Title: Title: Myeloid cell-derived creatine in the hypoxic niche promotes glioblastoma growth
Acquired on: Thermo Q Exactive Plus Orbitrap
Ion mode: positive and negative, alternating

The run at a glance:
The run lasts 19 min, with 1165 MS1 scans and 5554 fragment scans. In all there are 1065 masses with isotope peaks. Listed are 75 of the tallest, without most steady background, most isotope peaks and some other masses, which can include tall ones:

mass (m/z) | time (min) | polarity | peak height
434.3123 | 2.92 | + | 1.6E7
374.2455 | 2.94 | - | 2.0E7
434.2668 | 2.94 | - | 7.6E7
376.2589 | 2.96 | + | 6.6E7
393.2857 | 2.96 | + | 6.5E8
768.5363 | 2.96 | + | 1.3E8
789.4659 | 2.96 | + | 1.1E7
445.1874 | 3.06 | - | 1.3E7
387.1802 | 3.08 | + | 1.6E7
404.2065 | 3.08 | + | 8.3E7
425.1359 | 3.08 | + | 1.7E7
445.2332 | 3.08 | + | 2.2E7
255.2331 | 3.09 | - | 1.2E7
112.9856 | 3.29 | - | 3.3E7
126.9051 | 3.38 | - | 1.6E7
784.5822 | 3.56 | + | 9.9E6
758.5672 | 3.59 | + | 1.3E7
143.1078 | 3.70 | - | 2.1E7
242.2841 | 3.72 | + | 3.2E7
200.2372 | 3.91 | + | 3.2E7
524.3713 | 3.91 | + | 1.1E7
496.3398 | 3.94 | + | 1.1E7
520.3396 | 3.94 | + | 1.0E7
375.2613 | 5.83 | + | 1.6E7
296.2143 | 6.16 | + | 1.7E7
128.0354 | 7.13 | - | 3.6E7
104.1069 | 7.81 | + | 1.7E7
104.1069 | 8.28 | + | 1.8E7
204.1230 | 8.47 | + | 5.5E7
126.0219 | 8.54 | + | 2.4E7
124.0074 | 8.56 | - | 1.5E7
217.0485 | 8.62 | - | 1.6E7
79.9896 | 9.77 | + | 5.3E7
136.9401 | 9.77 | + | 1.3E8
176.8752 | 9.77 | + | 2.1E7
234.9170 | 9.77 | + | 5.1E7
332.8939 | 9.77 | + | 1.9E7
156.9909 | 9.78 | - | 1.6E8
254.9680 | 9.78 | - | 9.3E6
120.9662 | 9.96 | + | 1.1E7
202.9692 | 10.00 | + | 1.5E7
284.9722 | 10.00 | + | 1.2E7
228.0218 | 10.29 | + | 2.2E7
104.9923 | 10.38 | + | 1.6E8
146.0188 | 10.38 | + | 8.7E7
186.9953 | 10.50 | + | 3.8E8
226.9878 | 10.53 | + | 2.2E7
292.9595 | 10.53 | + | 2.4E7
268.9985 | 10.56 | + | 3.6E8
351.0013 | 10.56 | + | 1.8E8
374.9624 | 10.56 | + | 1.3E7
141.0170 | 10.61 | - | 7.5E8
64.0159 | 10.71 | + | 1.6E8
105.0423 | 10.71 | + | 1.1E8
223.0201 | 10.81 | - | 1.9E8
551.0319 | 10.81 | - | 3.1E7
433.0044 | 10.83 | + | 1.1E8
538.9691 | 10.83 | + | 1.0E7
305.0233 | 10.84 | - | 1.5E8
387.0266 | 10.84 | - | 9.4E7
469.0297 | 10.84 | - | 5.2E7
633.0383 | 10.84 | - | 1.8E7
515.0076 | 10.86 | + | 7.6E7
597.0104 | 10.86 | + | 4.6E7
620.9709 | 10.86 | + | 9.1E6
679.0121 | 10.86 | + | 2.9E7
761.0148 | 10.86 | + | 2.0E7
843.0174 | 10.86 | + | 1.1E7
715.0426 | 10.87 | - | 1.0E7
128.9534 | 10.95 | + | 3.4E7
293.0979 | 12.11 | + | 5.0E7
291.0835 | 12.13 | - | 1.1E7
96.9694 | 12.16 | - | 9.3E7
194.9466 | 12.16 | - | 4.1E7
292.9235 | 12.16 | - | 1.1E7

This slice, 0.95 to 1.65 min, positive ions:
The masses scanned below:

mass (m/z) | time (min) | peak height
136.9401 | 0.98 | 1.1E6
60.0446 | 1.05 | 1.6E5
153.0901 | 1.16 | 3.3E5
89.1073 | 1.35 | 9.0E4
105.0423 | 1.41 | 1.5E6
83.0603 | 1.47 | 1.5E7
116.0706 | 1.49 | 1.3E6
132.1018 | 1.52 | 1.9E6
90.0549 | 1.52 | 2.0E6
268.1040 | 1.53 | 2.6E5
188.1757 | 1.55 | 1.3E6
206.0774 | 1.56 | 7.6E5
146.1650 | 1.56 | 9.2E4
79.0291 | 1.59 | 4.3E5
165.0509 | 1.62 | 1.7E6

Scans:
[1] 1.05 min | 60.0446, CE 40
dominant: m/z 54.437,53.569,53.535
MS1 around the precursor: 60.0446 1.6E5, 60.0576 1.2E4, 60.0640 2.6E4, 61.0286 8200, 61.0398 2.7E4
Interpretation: Ion formula probably C2H6NO+. May be an in-source fragment. Some main peaks are unassigned, so the spectrum may be mixed.

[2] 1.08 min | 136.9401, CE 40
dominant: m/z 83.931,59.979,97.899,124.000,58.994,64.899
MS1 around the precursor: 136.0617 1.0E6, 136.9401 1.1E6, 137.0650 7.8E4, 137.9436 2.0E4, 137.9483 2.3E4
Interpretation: Likely inorganic or metal-containing ion.

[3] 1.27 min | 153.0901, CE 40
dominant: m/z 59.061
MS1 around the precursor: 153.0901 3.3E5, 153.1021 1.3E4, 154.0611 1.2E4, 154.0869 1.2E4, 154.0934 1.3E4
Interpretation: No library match. Ranked ion formulas (unconfirmed): C4H14ClN4+ 0.47. Fragments with one fitting formula: 59.061 C2H7N2+.

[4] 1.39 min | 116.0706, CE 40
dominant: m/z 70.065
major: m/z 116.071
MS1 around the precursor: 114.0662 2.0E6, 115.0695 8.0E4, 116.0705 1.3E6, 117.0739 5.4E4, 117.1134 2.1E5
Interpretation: Best structure, with high confidence: Proline, O=C(O)C1CCCN1 (C5H9NO2, [M+H]+). This scan alone may not settle the call.
Annotated peaks: 70.065: C4H8N+ pyrrolinium (proline/pyrrolidine immonium); 116.071: C5H10NO2+ (precursor)
Possible structures for C5H9NO2 [M+H]+ (probability): Proline, O=C(O)C1CCCN1, p=0.90; not listed, p=0.10

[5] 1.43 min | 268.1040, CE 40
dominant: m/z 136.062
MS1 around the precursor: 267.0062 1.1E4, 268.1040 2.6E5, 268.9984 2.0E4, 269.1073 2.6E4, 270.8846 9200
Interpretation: [M+H]+ of C10H13N5O4; probably Adenosine, Nc1ncnc2c1ncn2C1OC(CO)C(O)C1O or a near isomer.
Annotated peaks: 136.062: C5H6N5+
Possible structures for C10H13N5O4 [M+H]+ (probability): Adenosine, Nc1ncnc2c1ncn2C1OC(CO)C(O)C1O, p=0.41; not listed, p=0.59

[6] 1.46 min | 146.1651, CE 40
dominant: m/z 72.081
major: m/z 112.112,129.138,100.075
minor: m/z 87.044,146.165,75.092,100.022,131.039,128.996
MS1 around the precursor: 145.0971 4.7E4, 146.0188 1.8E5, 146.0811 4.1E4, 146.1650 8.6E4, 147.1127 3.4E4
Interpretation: [M+H]+ of C7H19N3; probably spermidine, NCCCCNCCCN or a near isomer. Class: Organonitrogen compounds. The spectrum may be mixed.
Annotated peaks: 72.081: C4H10N+ (loss of C3H10N2); 75.092: C3H11N2+ (loss of C4H9N); 129.138: C7H17N2+ (loss of NH3); 146.165: C7H20N3+ (precursor)
Possible structures for C7H19N3 [M+H]+ (probability): spermidine, NCCCCNCCCN, p=0.43; not listed, p=0.57

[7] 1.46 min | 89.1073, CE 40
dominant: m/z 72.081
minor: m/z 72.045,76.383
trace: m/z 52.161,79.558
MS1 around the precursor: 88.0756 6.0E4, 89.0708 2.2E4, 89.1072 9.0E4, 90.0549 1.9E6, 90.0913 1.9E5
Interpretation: Tentatively Putrescine, NCCCCN or a related isomer (C4H12N2, [M+H]+).
Annotated peaks: 72.081: C4H10N+ (loss of NH3)
Possible structures for C4H12N2 [M+H]+ (probability): Putrescine, NCCCCN, p=0.46; not listed, p=0.54

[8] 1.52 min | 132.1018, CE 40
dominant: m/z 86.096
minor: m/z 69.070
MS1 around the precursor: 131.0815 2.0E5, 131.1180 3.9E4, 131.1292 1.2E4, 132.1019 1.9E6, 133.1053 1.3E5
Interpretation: Tentatively Isoleucine, CCC(C)C(N)C(=O)O or a related isomer (C6H13NO2, [M+H]+).
Annotated peaks: 69.070: C5H9+ (loss of CH5NO2); 86.096: C5H12N+ (loss of CH2O2)

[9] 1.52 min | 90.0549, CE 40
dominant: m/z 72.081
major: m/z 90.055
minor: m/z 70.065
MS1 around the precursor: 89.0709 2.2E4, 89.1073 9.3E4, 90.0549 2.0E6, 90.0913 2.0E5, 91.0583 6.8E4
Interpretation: The ion is C3H8NO2+. Some main peaks are unassigned, so the spectrum may be mixed.

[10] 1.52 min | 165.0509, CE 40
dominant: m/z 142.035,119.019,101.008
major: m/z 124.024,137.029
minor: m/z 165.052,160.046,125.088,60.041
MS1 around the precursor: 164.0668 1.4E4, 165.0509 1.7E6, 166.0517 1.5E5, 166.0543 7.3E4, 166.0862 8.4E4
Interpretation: Likely magnesium adduct ion: MgC6H9N2O2+.

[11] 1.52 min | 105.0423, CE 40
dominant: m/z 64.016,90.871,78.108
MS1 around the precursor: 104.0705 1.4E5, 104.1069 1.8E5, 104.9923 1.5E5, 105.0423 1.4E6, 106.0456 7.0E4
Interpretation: Ion formula probably C4H6N2Na+.

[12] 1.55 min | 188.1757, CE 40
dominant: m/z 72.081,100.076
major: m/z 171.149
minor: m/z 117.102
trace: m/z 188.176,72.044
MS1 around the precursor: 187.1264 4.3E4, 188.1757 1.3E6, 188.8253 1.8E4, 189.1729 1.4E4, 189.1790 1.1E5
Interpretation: [M+H]+ of C9H21N3O; probably N8-Acetylspermidine, CC(=O)NCCCCNCCCN or a near isomer. Class: Carboximidic acids and derivatives.
Annotated peaks: 72.081: C4H10N+; 100.076: C5H10NO+ (loss of C4H12N2); 117.102: C5H13N2O+ (loss of C4H9N); 171.149: C9H19N2O+ (loss of NH3); 188.176: C9H22N3O+ (precursor)

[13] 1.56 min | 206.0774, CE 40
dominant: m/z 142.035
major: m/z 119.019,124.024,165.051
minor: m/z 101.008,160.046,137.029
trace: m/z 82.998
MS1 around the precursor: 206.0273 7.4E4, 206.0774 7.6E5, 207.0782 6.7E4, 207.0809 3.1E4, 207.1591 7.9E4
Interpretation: Likely magnesium adduct ion: MgC8H12N3O2+.

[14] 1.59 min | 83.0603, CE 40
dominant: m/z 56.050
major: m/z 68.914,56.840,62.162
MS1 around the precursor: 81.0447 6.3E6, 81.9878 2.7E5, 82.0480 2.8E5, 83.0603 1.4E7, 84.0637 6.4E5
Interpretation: The ion is C4H7N2+. This scan alone may not settle the call.
Annotated peaks: 56.050: C3H6N+ (loss of HCN)
Possible structures for C4H6N2 [M+H]+ (probability): Fomepizole, Cc1cn[nH]c1, p=0.14; prop-2-enylcyanamide, C=CCNC#N, p=0.09; not listed, p=0.77

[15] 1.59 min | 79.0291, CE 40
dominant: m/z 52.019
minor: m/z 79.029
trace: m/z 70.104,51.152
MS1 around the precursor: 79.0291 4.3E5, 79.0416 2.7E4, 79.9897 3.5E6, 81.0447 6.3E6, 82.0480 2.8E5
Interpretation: Ion C4H3N2+, likely [M+H]+ of C4H2N2; structure open. This scan alone may not settle the call.
Annotated peaks: 52.019: C3H2N+ (loss of HCN); 79.029: C4H3N2+ (precursor)

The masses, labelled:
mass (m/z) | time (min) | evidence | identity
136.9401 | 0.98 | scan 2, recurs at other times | probably an inorganic or metal-containing ion (perhaps background, or a peak's tail)
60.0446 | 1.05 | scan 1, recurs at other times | tentatively C2H6NO+ (the spectrum may be mixed) (perhaps background, or a peak's tail)
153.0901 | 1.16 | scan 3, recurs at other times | unlabelled (perhaps background, or a peak's tail)
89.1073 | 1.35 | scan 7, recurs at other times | tentatively Putrescine or an isomer, C4H12N2 [M+H]+ (perhaps background, or a peak's tail)
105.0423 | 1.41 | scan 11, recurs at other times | tentatively C4H6N2Na+ (perhaps background, or a peak's tail)
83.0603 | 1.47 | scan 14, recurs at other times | probably C4H7N2+ (perhaps background, or a peak's tail)
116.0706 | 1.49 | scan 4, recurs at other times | likely Proline, C5H9NO2 [M+H]+ (perhaps background, or a peak's tail)
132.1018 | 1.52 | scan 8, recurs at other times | tentatively Isoleucine or an isomer, C6H13NO2 [M+H]+ (perhaps background, or a peak's tail)
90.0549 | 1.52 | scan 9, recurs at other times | probably C3H8NO2+ (the spectrum may be mixed) (perhaps background, or a peak's tail)
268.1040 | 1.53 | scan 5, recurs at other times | likely Adenosine or an isomer, C10H13N5O4 [M+H]+ (perhaps background, or a peak's tail)
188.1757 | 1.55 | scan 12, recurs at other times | likely N8-Acetylspermidine or an isomer, C9H21N3O [M+H]+ (perhaps background, or a peak's tail)
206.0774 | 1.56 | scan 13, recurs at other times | probably a magnesium adduct ion (perhaps background, or a peak's tail)
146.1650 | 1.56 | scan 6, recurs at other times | likely spermidine or an isomer, C7H19N3 [M+H]+ (the spectrum may be mixed) (perhaps background, or a peak's tail)
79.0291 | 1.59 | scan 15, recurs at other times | probably C4H2N2 [M+H]+ (perhaps background, or a peak's tail)
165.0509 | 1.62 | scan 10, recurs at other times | probably a magnesium adduct ion (perhaps background, or a peak's tail)